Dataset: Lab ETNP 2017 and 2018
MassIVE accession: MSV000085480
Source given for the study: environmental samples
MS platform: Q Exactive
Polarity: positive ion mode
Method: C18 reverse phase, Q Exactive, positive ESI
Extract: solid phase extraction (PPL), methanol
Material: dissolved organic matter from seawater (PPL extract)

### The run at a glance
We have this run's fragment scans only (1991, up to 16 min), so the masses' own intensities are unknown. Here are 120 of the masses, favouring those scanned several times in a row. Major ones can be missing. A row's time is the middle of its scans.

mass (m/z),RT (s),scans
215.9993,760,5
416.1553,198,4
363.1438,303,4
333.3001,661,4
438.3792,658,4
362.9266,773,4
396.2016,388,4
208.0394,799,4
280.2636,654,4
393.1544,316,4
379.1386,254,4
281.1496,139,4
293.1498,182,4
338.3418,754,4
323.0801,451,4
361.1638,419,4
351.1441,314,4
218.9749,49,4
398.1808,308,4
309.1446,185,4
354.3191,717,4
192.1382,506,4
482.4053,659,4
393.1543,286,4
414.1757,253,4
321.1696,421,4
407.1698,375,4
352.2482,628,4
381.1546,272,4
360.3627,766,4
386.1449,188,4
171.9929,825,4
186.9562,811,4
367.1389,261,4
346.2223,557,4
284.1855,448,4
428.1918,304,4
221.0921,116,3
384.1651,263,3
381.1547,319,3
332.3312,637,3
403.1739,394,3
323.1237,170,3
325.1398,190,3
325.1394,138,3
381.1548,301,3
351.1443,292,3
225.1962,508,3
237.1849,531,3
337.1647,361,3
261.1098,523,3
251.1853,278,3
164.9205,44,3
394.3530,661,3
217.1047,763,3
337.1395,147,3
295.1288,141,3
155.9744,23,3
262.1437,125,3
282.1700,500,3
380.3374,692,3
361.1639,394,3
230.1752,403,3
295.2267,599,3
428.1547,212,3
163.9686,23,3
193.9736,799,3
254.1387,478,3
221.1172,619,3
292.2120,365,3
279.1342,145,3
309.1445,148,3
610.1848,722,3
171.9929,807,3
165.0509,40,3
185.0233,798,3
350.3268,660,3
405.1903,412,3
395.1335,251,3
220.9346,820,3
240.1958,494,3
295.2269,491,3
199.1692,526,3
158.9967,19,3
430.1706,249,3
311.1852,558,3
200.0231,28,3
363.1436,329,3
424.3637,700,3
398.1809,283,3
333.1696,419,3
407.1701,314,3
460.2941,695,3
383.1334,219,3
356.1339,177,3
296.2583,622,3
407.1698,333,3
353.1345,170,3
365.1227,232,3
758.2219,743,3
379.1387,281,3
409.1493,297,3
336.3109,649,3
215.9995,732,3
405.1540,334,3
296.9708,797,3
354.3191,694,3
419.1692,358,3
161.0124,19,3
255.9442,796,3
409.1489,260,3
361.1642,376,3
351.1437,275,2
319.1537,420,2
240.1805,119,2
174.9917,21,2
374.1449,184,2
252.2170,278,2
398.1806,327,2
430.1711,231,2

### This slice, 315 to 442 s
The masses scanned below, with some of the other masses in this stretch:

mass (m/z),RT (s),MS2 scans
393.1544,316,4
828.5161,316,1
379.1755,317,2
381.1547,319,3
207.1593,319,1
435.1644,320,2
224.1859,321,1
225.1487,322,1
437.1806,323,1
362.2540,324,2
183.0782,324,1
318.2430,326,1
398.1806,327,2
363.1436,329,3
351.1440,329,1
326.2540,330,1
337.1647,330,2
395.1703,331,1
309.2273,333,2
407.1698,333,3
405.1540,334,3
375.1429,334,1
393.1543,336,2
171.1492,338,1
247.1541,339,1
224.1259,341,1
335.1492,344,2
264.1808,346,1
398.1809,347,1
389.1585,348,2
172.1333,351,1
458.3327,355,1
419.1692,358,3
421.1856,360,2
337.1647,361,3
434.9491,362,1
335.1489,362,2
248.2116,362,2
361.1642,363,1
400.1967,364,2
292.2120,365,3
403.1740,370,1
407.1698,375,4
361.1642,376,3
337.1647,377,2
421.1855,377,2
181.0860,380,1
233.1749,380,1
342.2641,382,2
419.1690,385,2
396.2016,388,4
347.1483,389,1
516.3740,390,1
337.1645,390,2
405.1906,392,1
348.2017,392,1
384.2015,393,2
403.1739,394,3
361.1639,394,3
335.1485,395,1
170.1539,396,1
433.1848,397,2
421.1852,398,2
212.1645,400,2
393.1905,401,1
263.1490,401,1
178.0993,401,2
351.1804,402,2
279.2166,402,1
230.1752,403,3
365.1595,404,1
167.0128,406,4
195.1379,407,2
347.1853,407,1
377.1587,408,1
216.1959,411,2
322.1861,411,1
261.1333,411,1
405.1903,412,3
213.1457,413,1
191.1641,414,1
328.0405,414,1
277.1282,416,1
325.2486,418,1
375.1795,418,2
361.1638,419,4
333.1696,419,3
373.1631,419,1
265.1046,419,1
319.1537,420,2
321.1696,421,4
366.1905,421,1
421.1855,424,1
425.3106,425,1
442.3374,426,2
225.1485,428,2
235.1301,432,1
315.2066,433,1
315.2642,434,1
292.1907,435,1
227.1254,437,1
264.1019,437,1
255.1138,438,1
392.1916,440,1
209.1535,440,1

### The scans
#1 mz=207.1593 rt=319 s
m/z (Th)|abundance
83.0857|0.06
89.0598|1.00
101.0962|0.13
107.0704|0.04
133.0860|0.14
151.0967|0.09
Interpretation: Ion formula C10H23O4+; adduct and structure open. Estimated probability 1.00.
Annotated peaks: m/z 151.0967 C6H15O4+ (loss of C4H8) | m/z 133.0860 C6H13O3+ (loss of C4H10O) | m/z 107.0704 C4H11O3+ | m/z 101.0962 C6H13O+ | m/z 89.0598 C4H9O2+ | m/z 83.0857 C6H11+

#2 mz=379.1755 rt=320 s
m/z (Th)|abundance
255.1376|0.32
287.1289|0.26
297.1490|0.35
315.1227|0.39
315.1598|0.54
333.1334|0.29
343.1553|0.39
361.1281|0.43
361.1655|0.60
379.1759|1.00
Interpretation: Ion C20H27O7+, likely [M+H]+ of C20H26O7; structure open. Estimated probability 0.92.
Annotated peaks: m/z 379.1759 precursor | m/z 361.1655 C20H25O6+ (loss of H2O) | m/z 333.1334 C18H21O6+ (loss of C2H6O) | m/z 315.1598 C19H23O4+ (loss of CH2O2 + H2O) | m/z 315.1227 C18H19O5+ | m/z 297.1490 C19H21O3+ | m/z 287.1289 C17H19O4+ (loss of C3H8O3) | m/z 255.1376 C17H19O2+

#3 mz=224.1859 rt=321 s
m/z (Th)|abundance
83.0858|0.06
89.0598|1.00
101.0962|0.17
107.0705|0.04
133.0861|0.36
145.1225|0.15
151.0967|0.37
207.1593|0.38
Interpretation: Best structure, with high confidence: Triethylene glycol monobutyl ether, CCCCOCCOCCOCCO (C10H22O4, [M+NH4]+). Estimated probability 0.96. Likely class: Organooxygen compounds.
Chance of each structure for C10H22O4 [M+NH4]+: Triethylene glycol monobutyl ether, CCCCOCCOCCOCCO, p=0.96 | not listed, p=0.04
Annotated peaks: m/z 207.1593 C10H23O4+ (loss of NH3) | m/z 151.0967 C6H15O4+ (*OCCOCCOCCO) | m/z 145.1225 C8H17O2+ (*CCOCCOCCCC) | m/z 107.0705 C4H11O3+ (*OCCOCCO) | m/z 101.0962 C6H13O+ (*CCOCCCC) | m/z 89.0598 C4H9O2+ (*CCOCCO) | m/z 83.0858 C6H11+

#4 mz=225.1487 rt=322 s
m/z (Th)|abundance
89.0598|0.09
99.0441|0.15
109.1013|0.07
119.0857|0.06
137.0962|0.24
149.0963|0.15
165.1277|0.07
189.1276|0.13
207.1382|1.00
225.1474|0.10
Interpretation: Ion C13H21O3+, likely [M+H]+ of C13H20O3; structure open. Estimated probability 0.90.
Annotated peaks: m/z 225.1474 precursor | m/z 207.1382 C13H19O2+ (loss of H2O) | m/z 189.1276 C13H17O+ (loss of 2 H2O) | m/z 165.1277 C11H17O+ (loss of C2H4O2) | m/z 149.0963 C10H13O+ (loss of C3H8O2) | m/z 137.0962 C9H13O+ (loss of C4H8O2) | m/z 119.0857 C9H11+ | m/z 109.1013 C8H13+ | m/z 99.0441 C5H7O2+

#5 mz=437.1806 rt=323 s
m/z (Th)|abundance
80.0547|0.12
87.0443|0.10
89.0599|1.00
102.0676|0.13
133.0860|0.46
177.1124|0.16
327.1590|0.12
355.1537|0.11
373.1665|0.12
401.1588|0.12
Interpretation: Best ion formula, uncertain: C22H29O9+. Estimated probability 0.65.
Annotated peaks: m/z 401.1588 C22H25O7+ (loss of 2 H2O) | m/z 355.1537 C21H23O5+ | m/z 327.1590 C20H23O4+ | m/z 177.1124 C8H17O4+ | m/z 133.0860 C6H13O3+ | m/z 89.0599 C4H9O2+ | m/z 87.0443 C4H7O2+

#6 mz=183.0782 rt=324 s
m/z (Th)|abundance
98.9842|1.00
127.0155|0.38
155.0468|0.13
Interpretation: Best structure, with high confidence: Triethyl phosphate, CCOP(=O)(OCC)OCC (C6H15O4P, [M+H]+). Estimated probability 0.98. Likely class: Organic phosphoric acids and derivatives.
Chance of each structure for C6H15O4P [M+H]+: Triethyl phosphate, CCOP(=O)(OCC)OCC, p=0.98 | not listed, p=0.02
Annotated peaks: m/z 155.0468 C4H12O4P+ (loss of C2H4) | m/z 127.0155 C2H8O4P+ (loss of C4H8) | m/z 98.9842 H4O4P+ (loss of C6H12)

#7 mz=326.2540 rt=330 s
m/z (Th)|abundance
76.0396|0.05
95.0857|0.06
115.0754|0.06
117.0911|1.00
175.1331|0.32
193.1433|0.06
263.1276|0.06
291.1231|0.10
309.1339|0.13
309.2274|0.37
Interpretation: Ion C15H36NO6+, likely [M+NH4]+ of C15H32O6; structure open. Estimated probability 0.99. Likely class: Organooxygen compounds.
Annotated peaks: m/z 309.2274 C15H33O6+ (loss of NH3) | m/z 193.1433 C9H21O4+ | m/z 175.1331 C9H19O3+ | m/z 117.0911 C6H13O2+ | m/z 115.0754 C6H11O2+ | m/z 95.0857 C7H11+

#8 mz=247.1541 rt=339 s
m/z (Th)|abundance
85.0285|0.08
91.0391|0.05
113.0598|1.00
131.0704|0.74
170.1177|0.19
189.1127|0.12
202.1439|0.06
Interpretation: Ion formula C12H23O5+; adduct and structure open. Estimated probability 0.91.
Annotated peaks: m/z 189.1127 C9H17O4+ (loss of C3H6O) | m/z 131.0704 C6H11O3+ | m/z 113.0598 C6H9O2+ | m/z 91.0391 C3H7O3+ | m/z 85.0285 C4H5O2+

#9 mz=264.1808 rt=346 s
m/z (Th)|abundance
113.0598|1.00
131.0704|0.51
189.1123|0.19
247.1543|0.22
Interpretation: Ion C12H26NO5+, likely [M+NH4]+ of C12H22O5; structure open. Estimated probability 0.96.
Annotated peaks: m/z 247.1543 C12H23O5+ (loss of NH3) | m/z 189.1123 C9H17O4+ (loss of C3H9NO) | m/z 131.0704 C6H11O3+ | m/z 113.0598 C6H9O2+

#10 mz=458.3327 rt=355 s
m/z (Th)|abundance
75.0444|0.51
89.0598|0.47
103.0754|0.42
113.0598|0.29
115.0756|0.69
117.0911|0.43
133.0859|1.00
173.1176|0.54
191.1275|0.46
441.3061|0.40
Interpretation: Ion C21H48NO9+, likely [M+NH4]+ of C21H44O9; structure open. Estimated probability 0.96.
Annotated peaks: m/z 441.3061 C21H45O9+ (loss of NH3) | m/z 191.1275 C9H19O4+ | m/z 173.1176 C9H17O3+ | m/z 133.0859 C6H13O3+ | m/z 117.0911 C6H13O2+ | m/z 115.0756 C6H11O2+ | m/z 113.0598 C6H9O2+ | m/z 103.0754 C5H11O2+ | m/z 89.0598 C4H9O2+ | m/z 75.0444 C3H7O2+

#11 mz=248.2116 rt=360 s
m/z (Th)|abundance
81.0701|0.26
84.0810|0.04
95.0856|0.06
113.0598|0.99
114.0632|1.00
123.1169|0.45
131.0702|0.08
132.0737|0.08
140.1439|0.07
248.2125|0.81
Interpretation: Best ion formula, uncertain: C15H26N3+. This scan alone may not settle the call. Some main peaks are unassigned, so the spectrum may be mixed.

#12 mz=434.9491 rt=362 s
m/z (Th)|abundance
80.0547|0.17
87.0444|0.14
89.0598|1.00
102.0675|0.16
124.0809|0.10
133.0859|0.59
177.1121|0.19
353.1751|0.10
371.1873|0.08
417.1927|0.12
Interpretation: Fragments with one fitting formula: 133.0859 C6H13O3+, 89.0598 C4H9O2+, 87.0444 C4H7O2+.

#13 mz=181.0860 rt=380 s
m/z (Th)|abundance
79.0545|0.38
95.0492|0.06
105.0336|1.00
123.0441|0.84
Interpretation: Ion C10H13O3+, likely [M+H]+ of C10H12O3; structure open. Estimated probability 1.00. Likely class: Benzene and substituted derivatives.
Chance of each structure for C10H12O3 [M+H]+: 2-hydroxypropyl benzoate, CC(O)COC(=O)c1ccccc1, p=0.28 | 1-hydroxypropan-2-yl benzoate, CC(CO)OC(=O)c1ccccc1, p=0.16 | 3-hydroxypropyl benzoate, O=C(OCCCO)c1ccccc1, p=0.05 | not listed, p=0.51
Annotated peaks: m/z 123.0441 C7H7O2+ (loss of C3H6O) | m/z 105.0336 C7H5O+ (loss of C3H8O2) | m/z 95.0492 C6H7O+ (loss of C4H6O2) | m/z 79.0545 C6H7+

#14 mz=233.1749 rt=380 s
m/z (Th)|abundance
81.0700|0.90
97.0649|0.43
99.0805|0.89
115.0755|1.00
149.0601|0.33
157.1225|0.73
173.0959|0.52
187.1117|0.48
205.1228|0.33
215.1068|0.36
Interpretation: Ion formula C12H25O4+; adduct and structure open. Estimated probability 0.99.
Annotated peaks: m/z 157.1225 C9H17O2+ (loss of C3H8O2) | m/z 115.0755 C6H11O2+ | m/z 99.0805 C6H11O+ | m/z 97.0649 C6H9O+ | m/z 81.0700 C6H9+

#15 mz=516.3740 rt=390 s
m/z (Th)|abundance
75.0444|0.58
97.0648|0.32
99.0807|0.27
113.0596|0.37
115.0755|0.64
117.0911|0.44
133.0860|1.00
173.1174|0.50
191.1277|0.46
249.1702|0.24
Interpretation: Ion C24H54NO10+, likely [M+NH4]+ of C24H50O10; structure open. Estimated probability 0.94.
Annotated peaks: m/z 249.1702 C12H25O5+ | m/z 191.1277 C9H19O4+ | m/z 173.1174 C9H17O3+ | m/z 133.0860 C6H13O3+ | m/z 117.0911 C6H13O2+ | m/z 115.0755 C6H11O2+ | m/z 113.0596 C6H9O2+ | m/z 99.0807 C6H11O+ | m/z 97.0648 C6H9O+ | m/z 75.0444 C3H7O2+

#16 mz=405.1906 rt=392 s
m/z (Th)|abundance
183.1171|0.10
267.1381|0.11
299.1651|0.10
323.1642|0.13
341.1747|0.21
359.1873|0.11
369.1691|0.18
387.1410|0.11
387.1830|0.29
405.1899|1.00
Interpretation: Ion C22H29O7+, likely [M+H]+ of C22H28O7; structure open. Estimated probability 0.82.
Annotated peaks: m/z 405.1899 precursor | m/z 369.1691 C22H25O5+ (loss of 2 H2O) | m/z 341.1747 C21H25O4+ (loss of CH2O2 + H2O) | m/z 323.1642 C21H23O3+ | m/z 299.1651 C19H23O3+ | m/z 267.1381 C18H19O2+ | m/z 183.1171 C14H15+

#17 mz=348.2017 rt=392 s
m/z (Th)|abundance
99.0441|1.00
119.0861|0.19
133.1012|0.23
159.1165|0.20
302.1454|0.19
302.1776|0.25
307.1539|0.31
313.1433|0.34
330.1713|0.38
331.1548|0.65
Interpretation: Ion formula C16H30NO7+; adduct and structure open. Another ion of the same compound would help confirm this.

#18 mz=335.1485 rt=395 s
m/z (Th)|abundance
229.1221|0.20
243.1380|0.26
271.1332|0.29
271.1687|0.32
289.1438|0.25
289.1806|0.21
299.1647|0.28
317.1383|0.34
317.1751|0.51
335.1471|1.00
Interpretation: Ion C18H23O6+, likely [M+H]+ of C18H22O6; structure open. Estimated probability 0.72.
Annotated peaks: m/z 335.1471 precursor | m/z 317.1383 C18H21O5+ (loss of H2O) | m/z 289.1438 C17H21O4+ (loss of CH2O2) | m/z 271.1332 C17H19O3+ (loss of CH2O2 + H2O) | m/z 243.1380 C16H19O2+ (loss of C2H4O4) | m/z 229.1221 C15H17O2+

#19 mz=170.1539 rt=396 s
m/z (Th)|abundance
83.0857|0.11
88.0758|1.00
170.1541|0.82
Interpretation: Ion C10H20NO+, likely [M+H]+ of C10H19NO; structure open. Estimated probability 0.76.
Annotated peaks: m/z 170.1541 precursor | m/z 88.0758 C4H10NO+ (loss of C6H10) | m/z 83.0857 C6H11+ (loss of C4H9NO)

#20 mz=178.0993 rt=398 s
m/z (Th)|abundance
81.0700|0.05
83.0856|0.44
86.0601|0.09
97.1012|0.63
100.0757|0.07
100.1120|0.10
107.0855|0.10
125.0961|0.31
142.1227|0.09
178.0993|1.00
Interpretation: [M+H]+ of C8H16ClNO; best candidate, uncertain: 8-chlorooctanamide, NC(=O)CCCCCCCCl. Estimated probability 0.64.
Chance of each structure for C8H16ClNO [M+H]+: 8-chlorooctanamide, NC(=O)CCCCCCCCl, p=0.64 | not listed, p=0.36
Annotated peaks: m/z 178.0993 precursor | m/z 142.1227 C8H16NO+ (loss of HCl) | m/z 100.1120 C6H14N+ (loss of C2H3ClO) | m/z 100.0757 C5H10NO+ (loss of C3H7Cl) | m/z 97.1012 C7H13+ (loss of CH4ClNO) | m/z 86.0601 C4H8NO+ (loss of C4H9Cl) | m/z 83.0856 C6H11+ (loss of C2H6ClNO) | m/z 81.0700 C6H9+

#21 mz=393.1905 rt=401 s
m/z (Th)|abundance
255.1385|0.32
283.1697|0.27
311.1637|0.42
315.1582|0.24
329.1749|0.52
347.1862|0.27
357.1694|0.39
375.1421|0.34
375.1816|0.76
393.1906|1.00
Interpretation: Ion C21H29O7+, likely [M+H]+ of C21H28O7; structure open. Estimated probability 0.86. Likely class: Prenol lipids.
Annotated peaks: m/z 393.1906 precursor | m/z 357.1694 C21H25O5+ (loss of 2 H2O) | m/z 347.1862 C20H27O5+ (loss of CH2O2) | m/z 329.1749 C20H25O4+ (loss of CH2O2 + H2O) | m/z 311.1637 C20H23O3+ | m/z 283.1697 C19H23O2+ | m/z 255.1385 C17H19O2+

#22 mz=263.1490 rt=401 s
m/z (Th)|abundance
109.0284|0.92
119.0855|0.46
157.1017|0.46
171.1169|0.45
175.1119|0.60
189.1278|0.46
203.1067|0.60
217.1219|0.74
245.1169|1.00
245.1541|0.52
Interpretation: Ion formula C12H23O6+; adduct and structure open. This scan alone may not settle the call.

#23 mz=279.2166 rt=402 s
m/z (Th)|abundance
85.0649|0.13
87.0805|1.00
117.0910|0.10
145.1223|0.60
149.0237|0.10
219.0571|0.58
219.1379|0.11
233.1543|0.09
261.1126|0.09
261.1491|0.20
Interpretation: Ion C14H31O5+, likely [M+H]+ of C14H30O5; structure open. Estimated probability 0.93.
Chance of each structure for C14H30O5 [M+H]+: CCOCC(C)OCC(C)OCC(C)OCC(C)O, p=0.37 | 2-[2-[2-(2-ethoxypropoxy)propoxy]propoxy]propan-1-ol, CCOC(C)COC(C)COC(C)COC(C)CO, p=0.11 | not listed, p=0.52
Annotated peaks: m/z 145.1223 C8H17O2+ | m/z 117.0910 C6H13O2+ | m/z 87.0805 C5H11O+ | m/z 85.0649 C5H9O+

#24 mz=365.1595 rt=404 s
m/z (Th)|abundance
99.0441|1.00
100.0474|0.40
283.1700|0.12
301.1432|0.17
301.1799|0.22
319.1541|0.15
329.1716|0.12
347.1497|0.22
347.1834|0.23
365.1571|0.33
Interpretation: Ion C19H25O7+, likely [M+H]+ of C19H24O7; structure open. Estimated probability 0.91.
Chance of each structure for C19H24O7 [M+H]+: Nagilactone B, CC(C)c1oc(=O)cc2c1C(O)C1OC(=O)C3(C)CC(O)C(O)C2(C)C13, p=0.06 | CC1CCC2C(CC3C=CC(=O)O3)C(=O)OC3OC4(C)CCC1C32OO4, p=0.04 | C=C(C)C1CC=C2C(=O)OC(CC3(C)CC(=O)C(O3)C(O)C(=O)C1)C2O, p=0.03 | not listed, p=0.87
Annotated peaks: m/z 365.1571 precursor | m/z 347.1497 C19H23O6+ (loss of H2O) | m/z 319.1541 C18H23O5+ (loss of CH2O2) | m/z 301.1432 C18H21O4+ (loss of CH2O2 + H2O) | m/z 99.0441 C5H7O2+

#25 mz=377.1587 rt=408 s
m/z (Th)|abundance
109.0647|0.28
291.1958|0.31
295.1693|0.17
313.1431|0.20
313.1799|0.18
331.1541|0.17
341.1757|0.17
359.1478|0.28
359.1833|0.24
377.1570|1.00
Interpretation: Neutral losses: H2O to 359.1478, CH2O2 to 331.1541, CH2O2 + H2O to 313.1431. Fragments with one fitting formula: 109.0647 C7H9O+.

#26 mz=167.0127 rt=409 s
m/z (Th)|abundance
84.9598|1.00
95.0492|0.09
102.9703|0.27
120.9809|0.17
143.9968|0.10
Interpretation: Reads as inorganic or metal-containing ion. Estimated probability 0.80.

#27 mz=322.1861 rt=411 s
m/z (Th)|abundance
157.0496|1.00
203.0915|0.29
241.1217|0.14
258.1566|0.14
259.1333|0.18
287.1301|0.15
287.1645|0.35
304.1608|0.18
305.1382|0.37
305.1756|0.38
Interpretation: Best ion formula, uncertain: C14H28NO7+.

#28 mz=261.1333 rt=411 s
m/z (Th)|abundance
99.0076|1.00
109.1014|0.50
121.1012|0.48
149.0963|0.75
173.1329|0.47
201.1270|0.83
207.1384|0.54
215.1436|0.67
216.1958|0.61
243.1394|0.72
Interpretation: Ion formula C12H21O6+; adduct and structure open. This scan alone may not settle the call.

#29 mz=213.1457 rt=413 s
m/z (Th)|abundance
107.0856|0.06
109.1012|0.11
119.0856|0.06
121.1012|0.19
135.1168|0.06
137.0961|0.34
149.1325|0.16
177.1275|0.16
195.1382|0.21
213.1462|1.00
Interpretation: Fragments with one fitting formula: 137.0961 C9H13O+.

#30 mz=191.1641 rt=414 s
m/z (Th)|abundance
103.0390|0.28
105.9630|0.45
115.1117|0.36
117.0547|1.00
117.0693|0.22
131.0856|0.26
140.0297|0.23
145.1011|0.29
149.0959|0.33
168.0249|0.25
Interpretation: Best ion formula, uncertain: C10H23O3+. Some main peaks are unassigned, so the spectrum may be mixed.

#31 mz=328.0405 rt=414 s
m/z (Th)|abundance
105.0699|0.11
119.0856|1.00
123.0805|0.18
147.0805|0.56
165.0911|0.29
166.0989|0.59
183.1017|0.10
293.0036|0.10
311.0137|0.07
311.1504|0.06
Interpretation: Fragments with one fitting formula: 123.0805 C8H11O+, 119.0856 C9H11+, 105.0699 C8H9+. Tentative formulas, best first: C14H15ClNO4S+ 0.43.

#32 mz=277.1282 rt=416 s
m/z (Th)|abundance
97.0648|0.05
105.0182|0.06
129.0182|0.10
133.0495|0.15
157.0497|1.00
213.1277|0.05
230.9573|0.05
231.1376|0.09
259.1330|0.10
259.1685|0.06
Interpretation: [M+H]+ of C12H20O7; best candidate, uncertain: Triethyl citrate, CCOC(=O)CC(O)(CC(=O)OCC)C(=O)OCC. Estimated probability 0.60.
Chance of each structure for C12H20O7 [M+H]+: Triethyl citrate, CCOC(=O)CC(O)(CC(=O)OCC)C(=O)OCC, p=0.60 | not listed, p=0.40
Annotated peaks: m/z 157.0497 C7H9O4+ | m/z 133.0495 C5H9O4+ | m/z 129.0182 C5H5O4+ | m/z 105.0182 C3H5O4+ | m/z 97.0648 C6H9O+

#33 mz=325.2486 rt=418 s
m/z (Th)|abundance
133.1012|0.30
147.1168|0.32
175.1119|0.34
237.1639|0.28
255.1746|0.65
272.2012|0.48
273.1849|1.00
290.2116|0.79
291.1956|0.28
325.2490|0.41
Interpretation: Ion C18H33N2O3+, likely [M+H]+ of C18H32N2O3; structure open. This scan alone may not settle the call. Estimated probability 0.79.
Annotated peaks: m/z 325.2490 precursor | m/z 290.2116 C18H28NO2+ (loss of H2O + NH3) | m/z 272.2012 C18H26NO+ (loss of 2 H2O + NH3) | m/z 175.1119 C12H15O+ | m/z 147.1168 C11H15+ | m/z 133.1012 C10H13+

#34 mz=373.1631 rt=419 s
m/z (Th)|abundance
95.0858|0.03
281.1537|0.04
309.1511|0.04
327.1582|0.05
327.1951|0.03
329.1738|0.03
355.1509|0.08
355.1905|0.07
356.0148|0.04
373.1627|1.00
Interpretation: Best ion formula, uncertain: C19H26NaO6+. Estimated probability 0.75.
Annotated peaks: m/z 373.1627 precursor | m/z 355.1509 C19H24NaO5+ (loss of H2O) | m/z 281.1537 C19H21O2+ | m/z 95.0858 C7H11+

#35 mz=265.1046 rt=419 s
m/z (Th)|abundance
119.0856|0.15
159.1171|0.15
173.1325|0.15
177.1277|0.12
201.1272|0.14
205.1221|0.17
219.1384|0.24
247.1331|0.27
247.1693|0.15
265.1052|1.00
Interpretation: Ion C12H18NaO5+, likely [M+Na]+ of C12H18O5; structure open. Estimated probability 0.83.
Annotated peaks: m/z 265.1052 precursor | m/z 119.0856 C9H11+

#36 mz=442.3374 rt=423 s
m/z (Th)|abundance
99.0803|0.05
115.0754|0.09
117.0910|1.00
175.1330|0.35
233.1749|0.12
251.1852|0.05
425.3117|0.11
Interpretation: [M+NH4]+ of C21H44O8, probably PPG (7), CC(O)COC(C)COC(C)COC(C)COC(C)COC(C)COC(C)CO. Estimated probability 0.75. Likely class: Organooxygen compounds.
Chance of each structure for C21H44O8 [M+NH4]+: PPG (7), CC(O)COC(C)COC(C)COC(C)COC(C)COC(C)COC(C)CO, p=0.75 | CC(O)COCC(C)OCC(C)OCC(C)OCC(C)OCC(C)OCC(C)O, p=0.04 | not listed, p=0.21
Annotated peaks: m/z 425.3117 C21H45O8+ (loss of NH3) | m/z 251.1852 C12H27O5+ | m/z 233.1749 C12H25O4+ | m/z 175.1330 C9H19O3+ | m/z 117.0910 C6H13O2+ | m/z 115.0754 C6H11O2+ | m/z 99.0803 C6H11O+

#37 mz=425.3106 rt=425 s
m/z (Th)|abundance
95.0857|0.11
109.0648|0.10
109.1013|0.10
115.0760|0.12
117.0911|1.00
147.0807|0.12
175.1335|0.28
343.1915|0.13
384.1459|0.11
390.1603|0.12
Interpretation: Appears at about the same time as scan 36, and together they fit one molecule, C21H44O8, as [M+NH4]+ there and [M+H]+ here. [M+H]+ of C21H44O8, probably PPG (7), CC(O)COC(C)COC(C)COC(C)COC(C)COC(C)COC(C)CO. Estimated probability 0.79. Likely class: Organooxygen compounds.
Chance of each structure for C21H44O8 [M+H]+: PPG (7), CC(O)COC(C)COC(C)COC(C)COC(C)COC(C)COC(C)CO, p=0.79 | not listed, p=0.21
Annotated peaks: m/z 175.1335 C9H19O3+ | m/z 147.0807 C10H11O+ | m/z 117.0911 C6H13O2+ | m/z 115.0760 C6H11O2+ | m/z 109.1013 C8H13+ | m/z 109.0648 C7H9O+ | m/z 95.0857 C7H11+

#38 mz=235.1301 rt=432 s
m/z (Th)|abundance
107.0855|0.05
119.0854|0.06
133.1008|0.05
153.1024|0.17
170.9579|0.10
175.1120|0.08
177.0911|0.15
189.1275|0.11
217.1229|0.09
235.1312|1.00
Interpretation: Ion formula C12H20NaO3+; adduct and structure open. Another ion of the same compound would help confirm this.

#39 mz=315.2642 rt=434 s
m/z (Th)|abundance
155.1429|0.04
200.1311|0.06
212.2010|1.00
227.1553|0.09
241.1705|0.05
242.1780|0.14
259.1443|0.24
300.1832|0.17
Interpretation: Ion formula C17H35N2O3+; adduct and structure open. Estimated probability 0.99.
Chance of each structure for C17H34N2O3 [M+H]+: 2-[3-(decanoylamino)propyl-dimethylazaniumyl]acetate, CCCCCCCCCC(=O)NCCC[N+](C)(C)CC(=O)[O-], p=0.49 | not listed, p=0.51
Annotated peaks: m/z 212.2010 C13H26NO+ | m/z 155.1429 C10H19O+

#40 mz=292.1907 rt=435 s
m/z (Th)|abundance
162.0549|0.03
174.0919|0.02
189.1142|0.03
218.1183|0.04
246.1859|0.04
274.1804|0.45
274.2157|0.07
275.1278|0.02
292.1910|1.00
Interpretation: Ion formula C17H26NO3+; adduct and structure open. Estimated probability 0.99.
Chance of each structure for C17H25NO3 [M+H]+: CCCCCC(O)C=CCNC(C(=O)O)c1ccccc1, p=0.17 | CCCCCC=CCCCNc1c(O)cccc1C(=O)O, p=0.06 | not listed, p=0.77
Annotated peaks: m/z 292.1910 precursor | m/z 274.1804 C17H24NO2+ (loss of H2O) | m/z 246.1859 C16H24NO+ (loss of CH2O2) | m/z 218.1183 C13H16NO2+ (loss of C4H10O) | m/z 174.0919 C11H12NO+ | m/z 162.0549 C9H8NO2+

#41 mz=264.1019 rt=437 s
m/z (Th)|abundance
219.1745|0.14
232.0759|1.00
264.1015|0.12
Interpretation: Ion C17H14NO2+, likely [M+H]+ of C17H13NO2; structure open. Estimated probability 0.92.
Chance of each structure for C17H13NO2 [M+H]+: methyl 2-cyano-3,3-diphenylprop-2-enoate, COC(=O)C(C#N)=C(c1ccccc1)c1ccccc1, p=0.21 | not listed, p=0.79
Annotated peaks: m/z 264.1015 precursor | m/z 232.0759 C16H10NO+ (loss of CH4O)

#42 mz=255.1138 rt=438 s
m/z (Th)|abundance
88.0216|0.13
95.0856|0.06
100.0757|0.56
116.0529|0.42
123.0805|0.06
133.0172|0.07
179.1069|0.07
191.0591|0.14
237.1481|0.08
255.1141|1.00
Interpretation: Fragments with one fitting formula: 123.0805 C8H11O+, 100.0757 C5H10NO+, 95.0856 C7H11+.

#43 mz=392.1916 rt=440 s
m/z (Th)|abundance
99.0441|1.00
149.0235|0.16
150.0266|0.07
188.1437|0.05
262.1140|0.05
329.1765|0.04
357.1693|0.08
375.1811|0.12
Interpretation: Best ion formula, uncertain: C17H30NO9+. This spectrum alone may not be enough to confirm it. Estimated probability 0.70.
Annotated peaks: m/z 188.1437 C13H18N+ | m/z 149.0235 C8H5O3+ | m/z 99.0441 C5H7O2+

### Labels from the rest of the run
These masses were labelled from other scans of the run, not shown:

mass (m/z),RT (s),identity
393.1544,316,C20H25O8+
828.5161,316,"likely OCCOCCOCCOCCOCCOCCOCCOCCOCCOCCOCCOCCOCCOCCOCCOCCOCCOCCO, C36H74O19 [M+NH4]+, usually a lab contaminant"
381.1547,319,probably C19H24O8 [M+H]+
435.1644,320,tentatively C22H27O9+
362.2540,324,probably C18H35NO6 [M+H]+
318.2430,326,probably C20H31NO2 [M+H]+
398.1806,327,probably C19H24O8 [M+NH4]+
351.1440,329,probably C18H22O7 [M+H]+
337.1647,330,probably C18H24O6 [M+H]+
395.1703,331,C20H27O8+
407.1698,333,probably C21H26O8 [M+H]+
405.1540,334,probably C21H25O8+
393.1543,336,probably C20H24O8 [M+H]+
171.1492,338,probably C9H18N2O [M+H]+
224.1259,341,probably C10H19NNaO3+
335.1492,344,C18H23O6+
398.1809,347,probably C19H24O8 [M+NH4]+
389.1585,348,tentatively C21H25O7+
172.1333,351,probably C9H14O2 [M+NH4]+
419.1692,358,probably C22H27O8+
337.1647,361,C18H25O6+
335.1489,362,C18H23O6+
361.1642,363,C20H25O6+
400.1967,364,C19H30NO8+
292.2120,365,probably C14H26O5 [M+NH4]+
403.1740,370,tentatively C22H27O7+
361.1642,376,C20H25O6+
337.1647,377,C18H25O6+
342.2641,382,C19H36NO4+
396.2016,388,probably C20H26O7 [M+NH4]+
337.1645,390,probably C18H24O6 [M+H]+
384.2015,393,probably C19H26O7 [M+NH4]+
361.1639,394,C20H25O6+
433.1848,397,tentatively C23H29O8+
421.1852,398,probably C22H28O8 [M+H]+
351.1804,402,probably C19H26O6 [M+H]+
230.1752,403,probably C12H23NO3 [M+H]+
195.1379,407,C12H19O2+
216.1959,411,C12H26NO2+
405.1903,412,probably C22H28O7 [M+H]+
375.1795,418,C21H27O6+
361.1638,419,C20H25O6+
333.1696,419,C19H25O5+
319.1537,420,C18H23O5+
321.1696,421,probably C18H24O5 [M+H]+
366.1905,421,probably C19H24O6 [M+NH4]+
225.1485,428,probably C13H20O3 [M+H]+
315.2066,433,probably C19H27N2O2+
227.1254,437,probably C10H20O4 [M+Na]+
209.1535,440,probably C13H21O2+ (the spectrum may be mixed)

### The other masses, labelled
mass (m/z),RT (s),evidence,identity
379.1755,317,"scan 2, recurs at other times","probably C20H26O7 [M+H]+ (perhaps background, or a peak's tail)"
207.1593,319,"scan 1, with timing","probably [M+H]+ of the molecule that gives 224.1859 (Triethylene glycol monobutyl ether), usually a lab contaminant"
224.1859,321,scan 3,"Triethylene glycol monobutyl ether, C10H22O4 [M+NH4]+, usually a lab contaminant"
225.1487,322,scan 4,probably C13H20O3 [M+H]+
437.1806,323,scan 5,tentatively C22H29O9+
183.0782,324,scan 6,"Triethyl phosphate, C6H15O4P [M+H]+, usually a lab contaminant"
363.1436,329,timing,probably [M+H-H2O]+ of the molecule that gives 398.1806 (C19H24O8)
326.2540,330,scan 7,probably C15H32O6 [M+NH4]+
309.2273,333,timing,probably [M+H]+ of the molecule that gives 326.2540 (C15H32O6)
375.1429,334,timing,probably [M+H-H2O]+ of the molecule that gives 393.1543 (C20H24O8)
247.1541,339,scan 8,C12H23O5+
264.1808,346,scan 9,probably C12H22O5 [M+NH4]+
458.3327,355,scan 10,probably C21H44O9 [M+NH4]+
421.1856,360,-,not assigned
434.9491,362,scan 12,not assigned
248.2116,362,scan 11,tentatively C15H26N3+ (the spectrum may be mixed)
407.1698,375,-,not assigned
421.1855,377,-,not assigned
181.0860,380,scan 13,probably C10H12O3 [M+H]+
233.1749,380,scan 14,C12H25O4+
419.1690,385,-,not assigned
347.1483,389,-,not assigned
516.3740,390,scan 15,probably C24H50O10 [M+NH4]+
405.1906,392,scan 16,probably C22H28O7 [M+H]+
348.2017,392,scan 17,probably C16H30NO7+
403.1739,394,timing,probably [M+H-H2O]+ of the molecule that gives 421.1852 (C22H28O8)
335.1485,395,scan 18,probably C18H22O6 [M+H]+
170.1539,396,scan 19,probably C10H19NO [M+H]+
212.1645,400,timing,probably [M+H-H2O]+ of the molecule that gives 230.1752 (C12H23NO3)
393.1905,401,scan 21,probably C21H28O7 [M+H]+
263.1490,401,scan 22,probably C12H23O6+
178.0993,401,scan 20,"tentatively 8-chlorooctanamide, C8H16ClNO [M+H]+"
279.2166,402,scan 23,probably C14H30O5 [M+H]+
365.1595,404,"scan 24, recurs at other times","probably C19H24O7 [M+H]+ (perhaps background, or a peak's tail)"
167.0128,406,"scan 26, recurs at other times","probably an inorganic or metal-containing ion (perhaps background, or a peak's tail)"
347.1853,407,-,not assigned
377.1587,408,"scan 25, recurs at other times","not assigned (perhaps background, or a peak's tail)"
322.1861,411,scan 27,tentatively C14H28NO7+
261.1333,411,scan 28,probably C12H21O6+
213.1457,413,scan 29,not assigned
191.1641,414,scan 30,tentatively C10H23O3+ (the spectrum may be mixed)
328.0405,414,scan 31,not assigned
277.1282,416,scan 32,"tentatively Triethyl citrate, C12H20O7 [M+H]+, usually a lab contaminant"
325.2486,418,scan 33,probably C18H32N2O3 [M+H]+
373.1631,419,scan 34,tentatively C19H26NaO6+
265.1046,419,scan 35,probably C12H18O5 [M+Na]+
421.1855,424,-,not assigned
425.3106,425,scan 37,"likely PPG (7), C21H44O8 [M+H]+, usually a lab contaminant"
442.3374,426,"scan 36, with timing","probably [M+NH4]+ of the molecule that gives 425.3106 (likely PPG (7)), usually a lab contaminant"
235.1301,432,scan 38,probably C12H20NaO3+
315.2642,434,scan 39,C17H35N2O3+
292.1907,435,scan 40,C17H26NO3+
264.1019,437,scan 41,probably C17H13NO2 [M+H]+
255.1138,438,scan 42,not assigned
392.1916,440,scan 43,tentatively C17H30NO9+

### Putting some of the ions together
- At 321 s, 2 masses probably come from one molecule, Triethylene glycol monobutyl ether (C10H22O4), usually a lab contaminant: 224.1859 [M+NH4]+ and 207.1593 [M+H]+.
- At 327 s, 2 masses probably come from one molecule, C19H24O8: 398.1806 [M+NH4]+ and 363.1436 [M+H-H2O]+.
- At 330 s, 2 masses probably come from one molecule, C15H32O6: 326.2540 [M+NH4]+ and 309.2273 [M+H]+.
- At 336 s, 2 masses probably come from one molecule, C20H24O8: 393.1543 [M+H]+ and 375.1429 [M+H-H2O]+.
- At 398 s, 2 masses probably come from one molecule, C22H28O8: 421.1852 [M+H]+ and 403.1739 [M+H-H2O]+.
- At 403 s, 2 masses probably come from one molecule, C12H23NO3: 230.1752 [M+H]+ and 212.1645 [M+H-H2O]+.
- At 425 s, 2 masses probably come from one molecule, likely PPG (7) (C21H44O8), usually a lab contaminant: 425.3106 [M+H]+ and 442.3374 [M+NH4]+.